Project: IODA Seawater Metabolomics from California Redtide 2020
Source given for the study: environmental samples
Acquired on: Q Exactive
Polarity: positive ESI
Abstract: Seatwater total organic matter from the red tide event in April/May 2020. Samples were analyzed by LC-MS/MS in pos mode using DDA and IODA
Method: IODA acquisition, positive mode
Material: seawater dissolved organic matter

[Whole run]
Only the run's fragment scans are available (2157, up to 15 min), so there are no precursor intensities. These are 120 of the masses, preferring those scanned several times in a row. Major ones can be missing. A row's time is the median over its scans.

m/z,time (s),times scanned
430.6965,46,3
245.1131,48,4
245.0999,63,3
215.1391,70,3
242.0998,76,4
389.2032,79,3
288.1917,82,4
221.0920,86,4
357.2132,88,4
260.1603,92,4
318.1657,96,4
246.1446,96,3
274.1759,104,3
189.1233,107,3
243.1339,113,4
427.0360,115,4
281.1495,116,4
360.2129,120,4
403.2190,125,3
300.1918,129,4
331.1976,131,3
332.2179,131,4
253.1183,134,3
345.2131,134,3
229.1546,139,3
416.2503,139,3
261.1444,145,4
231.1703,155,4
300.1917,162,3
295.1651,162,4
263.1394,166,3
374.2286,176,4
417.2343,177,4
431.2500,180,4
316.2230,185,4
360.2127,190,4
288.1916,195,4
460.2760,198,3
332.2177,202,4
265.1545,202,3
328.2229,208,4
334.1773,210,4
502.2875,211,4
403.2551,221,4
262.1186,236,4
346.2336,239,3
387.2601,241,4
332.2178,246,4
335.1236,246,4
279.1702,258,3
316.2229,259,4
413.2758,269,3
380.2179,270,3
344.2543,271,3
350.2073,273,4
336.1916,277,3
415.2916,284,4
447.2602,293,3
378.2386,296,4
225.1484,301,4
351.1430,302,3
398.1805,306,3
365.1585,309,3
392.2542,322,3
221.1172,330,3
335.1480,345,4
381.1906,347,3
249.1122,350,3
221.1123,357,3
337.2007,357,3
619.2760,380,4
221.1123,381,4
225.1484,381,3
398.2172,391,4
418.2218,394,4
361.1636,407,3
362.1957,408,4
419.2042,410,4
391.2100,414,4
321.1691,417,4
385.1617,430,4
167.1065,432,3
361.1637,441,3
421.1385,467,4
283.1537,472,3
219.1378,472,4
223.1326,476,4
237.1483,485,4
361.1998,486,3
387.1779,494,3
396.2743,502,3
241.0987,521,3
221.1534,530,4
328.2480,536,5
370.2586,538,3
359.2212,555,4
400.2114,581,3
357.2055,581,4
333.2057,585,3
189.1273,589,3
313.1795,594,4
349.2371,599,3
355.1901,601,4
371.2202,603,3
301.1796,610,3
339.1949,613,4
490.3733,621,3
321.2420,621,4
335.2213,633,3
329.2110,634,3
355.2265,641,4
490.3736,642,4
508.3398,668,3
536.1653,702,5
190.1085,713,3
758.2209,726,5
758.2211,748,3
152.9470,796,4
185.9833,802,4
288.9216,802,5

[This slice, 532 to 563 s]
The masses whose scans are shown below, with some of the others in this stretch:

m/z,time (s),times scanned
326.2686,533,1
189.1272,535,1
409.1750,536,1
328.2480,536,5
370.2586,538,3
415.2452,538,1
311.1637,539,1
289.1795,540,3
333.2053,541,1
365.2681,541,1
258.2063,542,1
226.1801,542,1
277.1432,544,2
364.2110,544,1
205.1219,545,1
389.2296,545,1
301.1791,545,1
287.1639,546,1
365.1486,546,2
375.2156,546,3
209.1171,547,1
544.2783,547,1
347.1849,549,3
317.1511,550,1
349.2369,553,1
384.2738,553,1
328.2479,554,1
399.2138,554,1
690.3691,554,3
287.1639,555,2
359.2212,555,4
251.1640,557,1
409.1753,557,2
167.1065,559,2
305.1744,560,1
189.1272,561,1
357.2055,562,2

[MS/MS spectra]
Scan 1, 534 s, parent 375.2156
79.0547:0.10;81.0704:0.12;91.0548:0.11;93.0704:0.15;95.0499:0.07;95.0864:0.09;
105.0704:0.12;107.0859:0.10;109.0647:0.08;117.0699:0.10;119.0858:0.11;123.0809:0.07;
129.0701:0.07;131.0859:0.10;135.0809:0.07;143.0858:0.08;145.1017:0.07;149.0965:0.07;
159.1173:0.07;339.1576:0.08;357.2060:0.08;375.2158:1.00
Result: The ion is C22H31O5+.
Peaks:
79.0547 C6H7+
81.0704 C6H9+
91.0548 C7H7+
93.0704 C7H9+
95.0499 C6H7O+
95.0864 C7H11+
105.0704 C8H9+
107.0859 C8H11+
109.0647 C7H9O+
117.0699 C9H9+
119.0858 C9H11+
123.0809 C8H11O+
129.0701 C10H9+
131.0859 C10H11+
135.0809 C9H11O+
143.0858 C11H11+
145.1017 C11H13+
149.0965 C10H13O+
159.1173 C12H15+
357.2060 C22H29O4+ loss of H2O
375.2158 precursor

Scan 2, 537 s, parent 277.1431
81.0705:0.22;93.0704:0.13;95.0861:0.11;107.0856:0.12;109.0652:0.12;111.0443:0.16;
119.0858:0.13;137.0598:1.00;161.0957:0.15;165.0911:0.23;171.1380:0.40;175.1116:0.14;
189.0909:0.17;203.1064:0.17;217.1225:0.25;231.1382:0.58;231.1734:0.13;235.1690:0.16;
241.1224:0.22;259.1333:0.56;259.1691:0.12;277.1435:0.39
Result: The ion is C16H21O4+.
Peaks:
81.0705 C6H9+
93.0704 C7H9+
95.0861 C7H11+
107.0856 C8H11+
109.0652 C7H9O+
111.0443 C6H7O2+
119.0858 C9H11+
137.0598 C8H9O2+
161.0957 C11H13O+
165.0911 C10H13O2+
175.1116 C12H15O+
189.0909 C12H13O2+ loss of C4H8O2
203.1064 C13H15O2+ loss of C3H6O2
217.1225 C14H17O2+ loss of C2H4O2
231.1382 C15H19O2+ loss of CH2O2
241.1224 C16H17O2+ loss of 2 H2O
259.1333 C16H19O3+ loss of H2O
277.1435 precursor

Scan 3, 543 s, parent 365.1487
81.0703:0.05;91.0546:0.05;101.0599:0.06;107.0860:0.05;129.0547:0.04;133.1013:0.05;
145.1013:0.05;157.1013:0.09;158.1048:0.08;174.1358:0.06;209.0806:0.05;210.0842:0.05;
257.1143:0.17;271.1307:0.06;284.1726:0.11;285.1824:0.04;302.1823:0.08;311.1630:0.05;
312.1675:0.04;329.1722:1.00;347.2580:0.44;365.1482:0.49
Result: Likely formula C18H27ClO4 ([M+Na]+, ion C18H27ClNaO4+).
Peaks:
81.0703 C6H9+
91.0546 C7H7+
101.0599 C5H9O2+
107.0860 C8H11+
129.0547 C6H9O3+
133.1013 C10H13+
145.1013 C11H13+
157.1013 C12H13+
209.0806 C11H13O4+
257.1143 C14H18NaO3+
271.1307 C15H20NaO3+ loss of C3H7ClO
285.1824 C17H26NaO2+ loss of CHClO2
329.1722 C18H26NaO4+ loss of HCl
365.1482 precursor

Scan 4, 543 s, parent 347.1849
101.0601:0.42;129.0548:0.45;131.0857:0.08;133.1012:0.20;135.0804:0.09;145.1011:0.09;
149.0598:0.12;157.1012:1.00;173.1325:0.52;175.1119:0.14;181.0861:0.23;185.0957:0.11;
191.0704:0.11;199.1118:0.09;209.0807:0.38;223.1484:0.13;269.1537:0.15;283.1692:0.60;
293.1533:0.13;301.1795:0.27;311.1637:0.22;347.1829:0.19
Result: The ion is C20H27O5+.
Peaks:
101.0601 C5H9O2+
129.0548 C6H9O3+
131.0857 C10H11+
133.1012 C10H13+
135.0804 C9H11O+
145.1011 C11H13+
149.0598 C9H9O2+
157.1012 C12H13+
173.1325 C13H17+
175.1119 C12H15O+
181.0861 C10H13O3+
185.0957 C13H13O+
191.0704 C11H11O3+
199.1118 C14H15O+
209.0807 C11H13O4+
223.1484 C17H19+
269.1537 C18H21O2+ loss of C2H6O3
283.1692 C19H23O2+ loss of CH2O2 + H2O
293.1533 C20H21O2+ loss of 3 H2O
301.1795 C19H25O3+ loss of CH2O2
311.1637 C20H23O3+ loss of 2 H2O
347.1829 precursor

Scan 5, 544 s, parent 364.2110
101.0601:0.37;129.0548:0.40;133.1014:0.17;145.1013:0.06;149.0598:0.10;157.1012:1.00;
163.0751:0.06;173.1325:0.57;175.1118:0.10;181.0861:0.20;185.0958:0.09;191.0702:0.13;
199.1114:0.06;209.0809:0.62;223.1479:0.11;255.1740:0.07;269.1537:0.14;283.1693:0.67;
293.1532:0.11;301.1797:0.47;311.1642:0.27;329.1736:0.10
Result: The ion is C20H30NO5+.
Peaks:
101.0601 C5H9O2+
129.0548 C6H9O3+
133.1014 C10H13+
145.1013 C11H13+
149.0598 C9H9O2+
157.1012 C12H13+
163.0751 C10H11O2+
173.1325 C13H17+
175.1118 C12H15O+
181.0861 C10H13O3+
185.0958 C13H13O+
191.0702 C11H11O3+
199.1114 C14H15O+
209.0809 C11H13O4+
223.1479 C17H19+
255.1740 C18H23O+
269.1537 C18H21O2+
283.1693 C19H23O2+
293.1532 C20H21O2+
301.1797 C19H25O3+ loss of CH5NO2
311.1642 C20H23O3+ loss of 2 H2O + NH3

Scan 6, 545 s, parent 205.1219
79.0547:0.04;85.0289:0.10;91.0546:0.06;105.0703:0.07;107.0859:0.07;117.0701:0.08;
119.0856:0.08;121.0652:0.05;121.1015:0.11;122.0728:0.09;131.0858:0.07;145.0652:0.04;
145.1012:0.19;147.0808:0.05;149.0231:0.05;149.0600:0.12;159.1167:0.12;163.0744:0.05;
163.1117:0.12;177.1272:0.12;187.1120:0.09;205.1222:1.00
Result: The ion is C13H17O2+.
Peaks:
79.0547 C6H7+
85.0289 C4H5O2+
91.0546 C7H7+
105.0703 C8H9+
107.0859 C8H11+ loss of C5H6O2
117.0701 C9H9+ loss of C4H8O2
119.0856 C9H11+ loss of C4H6O2
121.0652 C8H9O+ loss of C5H8O
121.1015 C9H13+ loss of C4H4O2
122.0728 C8H10O+•
131.0858 C10H11+ loss of C3H6O2
145.0652 C10H9O+ loss of C3H8O
145.1012 C11H13+ loss of C2H4O2
147.0808 C10H11O+ loss of C3H6O
149.0600 C9H9O2+ loss of C4H8
159.1167 C12H15+ loss of CH2O2
163.1117 C11H15O+ loss of C2H2O
177.1272 C12H17O+ loss of CO
187.1120 C13H15O+ loss of H2O
205.1222 precursor

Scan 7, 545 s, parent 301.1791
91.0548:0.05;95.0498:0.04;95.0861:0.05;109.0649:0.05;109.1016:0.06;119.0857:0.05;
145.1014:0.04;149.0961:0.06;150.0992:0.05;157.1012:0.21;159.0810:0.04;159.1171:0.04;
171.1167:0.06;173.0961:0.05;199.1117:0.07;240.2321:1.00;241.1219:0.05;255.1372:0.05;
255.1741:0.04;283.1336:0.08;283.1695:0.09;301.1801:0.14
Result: The ion is C19H25O3+. Much of the strong signal is not assigned to this ion.

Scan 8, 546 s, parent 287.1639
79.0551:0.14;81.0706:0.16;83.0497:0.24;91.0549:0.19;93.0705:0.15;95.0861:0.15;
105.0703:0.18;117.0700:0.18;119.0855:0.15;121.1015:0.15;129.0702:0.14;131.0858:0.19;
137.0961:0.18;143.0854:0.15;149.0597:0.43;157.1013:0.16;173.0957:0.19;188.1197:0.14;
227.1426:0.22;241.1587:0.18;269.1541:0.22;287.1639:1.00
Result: The ion is C18H23O3+.
Peaks:
79.0551 C6H7+
81.0706 C6H9+
83.0497 C5H7O+
91.0549 C7H7+
93.0705 C7H9+
95.0861 C7H11+
105.0703 C8H9+
117.0700 C9H9+
119.0855 C9H11+
121.1015 C9H13+
129.0702 C10H9+
131.0858 C10H11+
137.0961 C9H13O+
143.0854 C11H11+
149.0597 C9H9O2+
157.1013 C12H13+
173.0957 C12H13O+
188.1197 C13H16O+•
227.1426 C16H19O+ loss of C2H4O2
241.1587 C17H21O+ loss of CH2O2
269.1541 C18H21O2+ loss of H2O
287.1639 precursor

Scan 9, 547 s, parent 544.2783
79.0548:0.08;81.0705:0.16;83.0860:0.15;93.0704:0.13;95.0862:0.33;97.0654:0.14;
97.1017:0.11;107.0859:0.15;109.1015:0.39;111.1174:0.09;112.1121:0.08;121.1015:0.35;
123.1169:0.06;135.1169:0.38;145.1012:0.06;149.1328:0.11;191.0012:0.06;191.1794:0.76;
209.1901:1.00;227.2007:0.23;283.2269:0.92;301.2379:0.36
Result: Small ions: 149.1328 C11H17+, 145.1012 C11H13+, 135.1169 C10H15+, 123.1169 C9H15+, 121.1015 C9H13+, 112.1121 C7H14N+, 111.1174 C8H15+, 109.1015 C8H13+, 107.0859 C8H11+, 97.1017 C7H13+, 97.0654 C6H9O+, 95.0862 C7H11+, 93.0704 C7H9+, 83.0860 C6H11+, 81.0705 C6H9+, 79.0548 C6H7+. Tentative formulas, best first: C23H46NO11S+, score 0.24.

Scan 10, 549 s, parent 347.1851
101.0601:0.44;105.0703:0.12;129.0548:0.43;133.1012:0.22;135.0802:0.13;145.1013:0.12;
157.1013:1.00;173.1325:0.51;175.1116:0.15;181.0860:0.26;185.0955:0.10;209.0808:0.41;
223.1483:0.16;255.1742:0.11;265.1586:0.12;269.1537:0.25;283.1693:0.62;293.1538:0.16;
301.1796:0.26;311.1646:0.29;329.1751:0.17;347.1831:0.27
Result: The ion is C20H27O5+.
Peaks:
101.0601 C5H9O2+
105.0703 C8H9+
129.0548 C6H9O3+
133.1012 C10H13+
135.0802 C9H11O+
145.1013 C11H13+
157.1013 C12H13+
173.1325 C13H17+
175.1116 C12H15O+
181.0860 C10H13O3+
185.0955 C13H13O+
209.0808 C11H13O4+
223.1483 C17H19+
255.1742 C18H23O+ loss of C2H4O4
265.1586 C19H21O+
269.1537 C18H21O2+ loss of C2H6O3
283.1693 C19H23O2+ loss of CH2O2 + H2O
293.1538 C20H21O2+ loss of 3 H2O
301.1796 C19H25O3+ loss of CH2O2
311.1646 C20H23O3+ loss of 2 H2O
329.1751 C20H25O4+ loss of H2O
347.1831 precursor

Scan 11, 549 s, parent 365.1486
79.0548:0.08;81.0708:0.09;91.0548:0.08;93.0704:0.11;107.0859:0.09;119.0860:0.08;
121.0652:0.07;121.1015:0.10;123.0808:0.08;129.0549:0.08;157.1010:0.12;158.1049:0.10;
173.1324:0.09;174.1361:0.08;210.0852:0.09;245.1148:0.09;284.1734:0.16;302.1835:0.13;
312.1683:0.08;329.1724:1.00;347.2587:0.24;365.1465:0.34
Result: Likely formula C18H27ClO4 ([M+Na]+, ion C18H27ClNaO4+).
Peaks:
79.0548 C6H7+
81.0708 C6H9+
91.0548 C7H7+
93.0704 C7H9+
107.0859 C8H11+
119.0860 C9H11+
121.0652 C8H9O+
121.1015 C9H13+
123.0808 C8H11O+
129.0549 C6H9O3+
157.1010 C12H13+
173.1324 C13H17+
245.1148 C13H18NaO3+
329.1724 C18H26NaO4+ loss of HCl
365.1465 precursor

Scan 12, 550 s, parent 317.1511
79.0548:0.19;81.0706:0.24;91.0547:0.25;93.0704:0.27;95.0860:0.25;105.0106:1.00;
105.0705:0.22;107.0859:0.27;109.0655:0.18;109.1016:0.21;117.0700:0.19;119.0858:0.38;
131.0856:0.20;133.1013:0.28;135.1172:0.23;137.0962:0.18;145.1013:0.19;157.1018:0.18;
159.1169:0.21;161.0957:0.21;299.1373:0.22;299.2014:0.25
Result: Small ions: 159.1169 C12H15+, 157.1018 C12H13+, 145.1013 C11H13+, 137.0962 C9H13O+, 135.1172 C10H15+, 133.1013 C10H13+, 131.0856 C10H11+, 119.0858 C9H11+, 117.0700 C9H9+, 109.1016 C8H13+, 107.0859 C8H11+, 105.0705 C8H9+, 95.0860 C7H11+, 93.0704 C7H9+, 91.0547 C7H7+, 79.0548 C6H7+. Often a marker: 91.0547 (benzyl or tropylium); isomers are possible. Tentative formulas, best first: C15H26O5P+, score 0.38. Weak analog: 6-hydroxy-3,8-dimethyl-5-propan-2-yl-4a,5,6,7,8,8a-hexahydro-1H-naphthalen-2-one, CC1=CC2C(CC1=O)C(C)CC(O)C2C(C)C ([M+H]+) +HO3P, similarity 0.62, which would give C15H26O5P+.

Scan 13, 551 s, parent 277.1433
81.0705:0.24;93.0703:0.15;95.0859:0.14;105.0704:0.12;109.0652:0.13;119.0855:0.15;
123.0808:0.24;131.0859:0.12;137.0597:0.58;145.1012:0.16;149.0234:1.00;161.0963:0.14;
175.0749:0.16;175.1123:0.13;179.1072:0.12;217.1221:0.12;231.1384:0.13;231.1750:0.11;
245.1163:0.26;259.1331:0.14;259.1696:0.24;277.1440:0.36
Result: The ion is C16H21O4+.
Peaks:
81.0705 C6H9+
93.0703 C7H9+
95.0859 C7H11+
105.0704 C8H9+
109.0652 C7H9O+
119.0855 C9H11+
123.0808 C8H11O+
131.0859 C10H11+
137.0597 C8H9O2+
145.1012 C11H13+
149.0234 C8H5O3+
161.0963 C11H13O+
175.0749 C11H11O2+
175.1123 C12H15O+
179.1072 C11H15O2+ loss of C5H6O2
217.1221 C14H17O2+ loss of C2H4O2
231.1384 C15H19O2+ loss of CH2O2
259.1331 C16H19O3+ loss of H2O
277.1440 precursor

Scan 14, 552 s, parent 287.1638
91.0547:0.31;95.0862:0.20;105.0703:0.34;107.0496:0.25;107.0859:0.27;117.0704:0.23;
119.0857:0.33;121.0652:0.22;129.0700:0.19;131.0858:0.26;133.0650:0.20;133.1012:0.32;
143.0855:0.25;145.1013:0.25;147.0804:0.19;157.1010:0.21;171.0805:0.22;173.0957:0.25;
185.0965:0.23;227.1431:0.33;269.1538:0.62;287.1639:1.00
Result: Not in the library, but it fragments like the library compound (CCCCC=CC=CC1=C(C=CCCCCC(=O)O)CCC1=O) offset by -30.0470 = -C2H6. So [M+H]+ of C18H22O3. The link is tentative.
Peaks:
91.0547 C7H7+
95.0862 C7H11+
105.0703 C8H9+
107.0496 C7H7O+
117.0704 C9H9+
119.0857 C9H11+
121.0652 C8H9O+
129.0700 C10H9+
131.0858 C10H11+
133.0650 C9H9O+
143.0855 C11H11+
145.1013 C11H13+
147.0804 C10H11O+
157.1010 C12H13+
171.0805 C12H11O+
173.0957 C12H13O+
185.0965 C13H13O+
269.1538 C18H21O2+ loss of H2O
287.1639 precursor

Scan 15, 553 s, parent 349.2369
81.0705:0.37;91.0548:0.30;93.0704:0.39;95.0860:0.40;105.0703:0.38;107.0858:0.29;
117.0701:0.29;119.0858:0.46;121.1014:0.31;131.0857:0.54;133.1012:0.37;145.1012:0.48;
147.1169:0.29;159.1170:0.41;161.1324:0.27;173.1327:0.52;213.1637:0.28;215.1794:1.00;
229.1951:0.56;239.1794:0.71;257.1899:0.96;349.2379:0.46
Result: The ion is C21H33O4+.
Peaks:
81.0705 C6H9+
91.0548 C7H7+
93.0704 C7H9+
95.0860 C7H11+
105.0703 C8H9+
107.0858 C8H11+
117.0701 C9H9+
119.0858 C9H11+
121.1014 C9H13+
131.0857 C10H11+
133.1012 C10H13+
145.1012 C11H13+
147.1169 C11H15+
159.1170 C12H15+
161.1324 C12H17+
173.1327 C13H17+
213.1637 C16H21+
215.1794 C16H23+
229.1951 C17H25+
239.1794 C18H23+
257.1899 C18H25O+ loss of C3H8O3
349.2379 precursor

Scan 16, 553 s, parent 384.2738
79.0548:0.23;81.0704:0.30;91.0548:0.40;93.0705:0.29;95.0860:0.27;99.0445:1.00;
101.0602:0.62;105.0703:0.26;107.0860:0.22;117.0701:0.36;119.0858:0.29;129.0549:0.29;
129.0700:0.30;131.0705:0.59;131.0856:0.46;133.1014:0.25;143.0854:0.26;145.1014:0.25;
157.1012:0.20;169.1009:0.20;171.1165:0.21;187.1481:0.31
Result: The ion is C21H38NO5+.
Peaks:
79.0548 C6H7+
81.0704 C6H9+
91.0548 C7H7+
93.0705 C7H9+
95.0860 C7H11+
99.0445 C5H7O2+
101.0602 C5H9O2+
105.0703 C8H9+
107.0860 C8H11+
117.0701 C9H9+
119.0858 C9H11+
129.0549 C6H9O3+
129.0700 C10H9+
131.0705 C6H11O3+
131.0856 C10H11+
133.1014 C10H13+
143.0854 C11H11+
145.1014 C11H13+
157.1012 C12H13+
169.1009 C13H13+
171.1165 C13H15+
187.1481 C14H19+

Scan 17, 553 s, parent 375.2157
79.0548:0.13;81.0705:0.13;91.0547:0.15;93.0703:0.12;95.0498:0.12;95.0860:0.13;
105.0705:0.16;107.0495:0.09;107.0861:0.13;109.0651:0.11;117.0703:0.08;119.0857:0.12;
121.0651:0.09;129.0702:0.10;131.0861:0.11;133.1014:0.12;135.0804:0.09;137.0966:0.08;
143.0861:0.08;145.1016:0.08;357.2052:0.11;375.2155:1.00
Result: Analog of Canrenoic acid (CC12CCC(=O)C=C1C=CC1C2CCC2(C)C1CCC2(O)CCC(=O)O); mass difference +15.9949, +O. That gives C22H30O5 ([M+H]+). Suggests an extra oxygen (hydroxylated or oxidized form). Treat the relationship as a lead only.
Peaks:
79.0548 C6H7+
81.0705 C6H9+
91.0547 C7H7+
93.0703 C7H9+
95.0498 C6H7O+
95.0860 C7H11+
105.0705 C8H9+
107.0495 C7H7O+
107.0861 C8H11+
109.0651 C7H9O+
117.0703 C9H9+
119.0857 C9H11+
121.0651 C8H9O+
129.0702 C10H9+
131.0861 C10H11+
133.1014 C10H13+
135.0804 C9H11O+
137.0966 C9H13O+
143.0861 C11H11+
145.1016 C11H13+
375.2155 precursor

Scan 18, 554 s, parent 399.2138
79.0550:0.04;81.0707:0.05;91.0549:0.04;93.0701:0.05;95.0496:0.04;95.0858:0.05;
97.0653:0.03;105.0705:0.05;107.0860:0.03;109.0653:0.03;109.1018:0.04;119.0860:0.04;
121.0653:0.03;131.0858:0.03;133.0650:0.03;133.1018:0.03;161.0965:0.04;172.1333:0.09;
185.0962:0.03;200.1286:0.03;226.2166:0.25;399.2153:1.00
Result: Tentative composition C22H32NaO5+. This ion alone may not settle the call.
Peaks:
79.0550 C6H7+
81.0707 C6H9+
91.0549 C7H7+
93.0701 C7H9+
95.0496 C6H7O+
95.0858 C7H11+
97.0653 C6H9O+
105.0705 C8H9+
107.0860 C8H11+
109.0653 C7H9O+
109.1018 C8H13+
119.0860 C9H11+
121.0653 C8H9O+
131.0858 C10H11+
133.0650 C9H9O+
133.1018 C10H13+
161.0965 C11H13O+
185.0962 C13H13O+
399.2153 precursor

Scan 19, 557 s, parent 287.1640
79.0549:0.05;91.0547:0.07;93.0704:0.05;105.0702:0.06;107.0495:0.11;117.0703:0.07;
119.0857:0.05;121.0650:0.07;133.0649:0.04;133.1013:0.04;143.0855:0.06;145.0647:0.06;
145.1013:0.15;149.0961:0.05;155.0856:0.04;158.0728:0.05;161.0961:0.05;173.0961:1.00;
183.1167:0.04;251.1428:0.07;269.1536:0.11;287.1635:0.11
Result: The ion is C18H23O3+.
Peaks:
79.0549 C6H7+
91.0547 C7H7+
93.0704 C7H9+
105.0702 C8H9+
107.0495 C7H7O+
117.0703 C9H9+
119.0857 C9H11+
121.0650 C8H9O+
133.0649 C9H9O+
133.1013 C10H13+
143.0855 C11H11+
145.0647 C10H9O+
145.1013 C11H13+
149.0961 C10H13O+
155.0856 C12H11+
161.0961 C11H13O+
173.0961 C12H13O+
183.1167 C14H15+
251.1428 C18H19O+ loss of 2 H2O
269.1536 C18H21O2+ loss of H2O
287.1635 precursor

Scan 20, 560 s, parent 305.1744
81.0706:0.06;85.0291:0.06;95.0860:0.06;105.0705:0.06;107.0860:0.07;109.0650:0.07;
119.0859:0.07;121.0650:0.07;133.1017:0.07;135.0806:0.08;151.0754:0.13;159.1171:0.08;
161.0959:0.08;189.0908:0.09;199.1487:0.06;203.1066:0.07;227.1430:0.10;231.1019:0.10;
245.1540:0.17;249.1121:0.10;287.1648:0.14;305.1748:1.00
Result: The ion is C18H25O4+.
Peaks:
81.0706 C6H9+
85.0291 C4H5O2+
95.0860 C7H11+
105.0705 C8H9+
107.0860 C8H11+
109.0650 C7H9O+
119.0859 C9H11+
121.0650 C8H9O+
133.1017 C10H13+
135.0806 C9H11O+
151.0754 C9H11O2+
159.1171 C12H15+
161.0959 C11H13O+
189.0908 C12H13O2+
199.1487 C15H19+
203.1066 C13H15O2+
227.1430 C16H19O+ loss of C2H6O3
231.1019 C14H15O3+ loss of C4H10O
245.1540 C16H21O2+ loss of C2H4O2
249.1121 C14H17O4+ loss of C4H8
287.1648 C18H23O3+ loss of H2O
305.1748 precursor

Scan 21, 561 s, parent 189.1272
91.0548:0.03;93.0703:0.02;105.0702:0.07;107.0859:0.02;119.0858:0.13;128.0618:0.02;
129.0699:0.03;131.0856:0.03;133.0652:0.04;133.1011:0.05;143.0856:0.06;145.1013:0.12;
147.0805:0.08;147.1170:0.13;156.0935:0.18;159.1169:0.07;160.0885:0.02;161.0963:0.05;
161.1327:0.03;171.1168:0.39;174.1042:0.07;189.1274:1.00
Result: The ion is C13H17O+.
Peaks:
91.0548 C7H7+ loss of C6H10O
93.0703 C7H9+ loss of C6H8O
105.0702 C8H9+ loss of C5H8O
107.0859 C8H11+ loss of C5H6O
119.0858 C9H11+ loss of C4H6O
129.0699 C10H9+ loss of C3H8O
131.0856 C10H11+ loss of C3H6O
133.0652 C9H9O+ loss of C4H8
133.1011 C10H13+ loss of C3H4O
143.0856 C11H11+ loss of C2H6O
145.1013 C11H13+ loss of C2H4O
147.0805 C10H11O+ loss of C3H6
147.1170 C11H15+ loss of C2H2O
156.0935 C12H12+•
159.1169 C12H15+ loss of CH2O
161.0963 C11H13O+ loss of C2H4
161.1327 C12H17+ loss of CO
171.1168 C13H15+ loss of H2O
174.1042 C12H14O+•
189.1274 precursor

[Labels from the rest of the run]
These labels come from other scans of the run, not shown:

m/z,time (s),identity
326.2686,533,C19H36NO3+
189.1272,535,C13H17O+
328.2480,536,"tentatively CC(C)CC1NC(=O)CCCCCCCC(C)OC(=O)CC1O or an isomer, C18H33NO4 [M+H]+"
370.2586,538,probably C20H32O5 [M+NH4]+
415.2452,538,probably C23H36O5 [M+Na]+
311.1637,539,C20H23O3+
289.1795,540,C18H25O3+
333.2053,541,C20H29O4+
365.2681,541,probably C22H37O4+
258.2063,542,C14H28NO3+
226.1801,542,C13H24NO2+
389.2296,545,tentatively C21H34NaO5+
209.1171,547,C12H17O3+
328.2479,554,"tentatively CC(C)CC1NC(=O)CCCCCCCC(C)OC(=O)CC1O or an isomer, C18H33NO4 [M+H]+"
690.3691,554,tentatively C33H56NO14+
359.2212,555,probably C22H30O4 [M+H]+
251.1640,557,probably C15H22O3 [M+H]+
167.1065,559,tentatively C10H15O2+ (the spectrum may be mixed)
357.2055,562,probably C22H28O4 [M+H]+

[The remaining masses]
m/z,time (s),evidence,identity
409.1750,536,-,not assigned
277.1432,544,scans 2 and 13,C16H21O4+
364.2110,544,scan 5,C20H30NO5+
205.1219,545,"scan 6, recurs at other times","C13H17O2+ (perhaps background, or a peak's tail)"
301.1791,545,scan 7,probably C19H25O3+ (the spectrum may be mixed)
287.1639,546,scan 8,C18H23O3+
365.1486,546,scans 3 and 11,probably C18H27ClO4 [M+Na]+
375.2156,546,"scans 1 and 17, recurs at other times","probably C22H30O5 [M+H]+ (perhaps background, or a peak's tail)"
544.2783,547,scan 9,not assigned
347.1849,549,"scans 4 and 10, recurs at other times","C20H27O5+ (perhaps background, or a peak's tail)"
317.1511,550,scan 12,not assigned
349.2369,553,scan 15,C21H33O4+
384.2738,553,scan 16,C21H38NO5+
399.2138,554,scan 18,tentatively C22H32NaO5+
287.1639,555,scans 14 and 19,probably C18H22O3 [M+H]+
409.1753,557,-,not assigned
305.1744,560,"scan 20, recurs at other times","C18H25O4+ (perhaps background, or a peak's tail)"
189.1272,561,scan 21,C13H17O+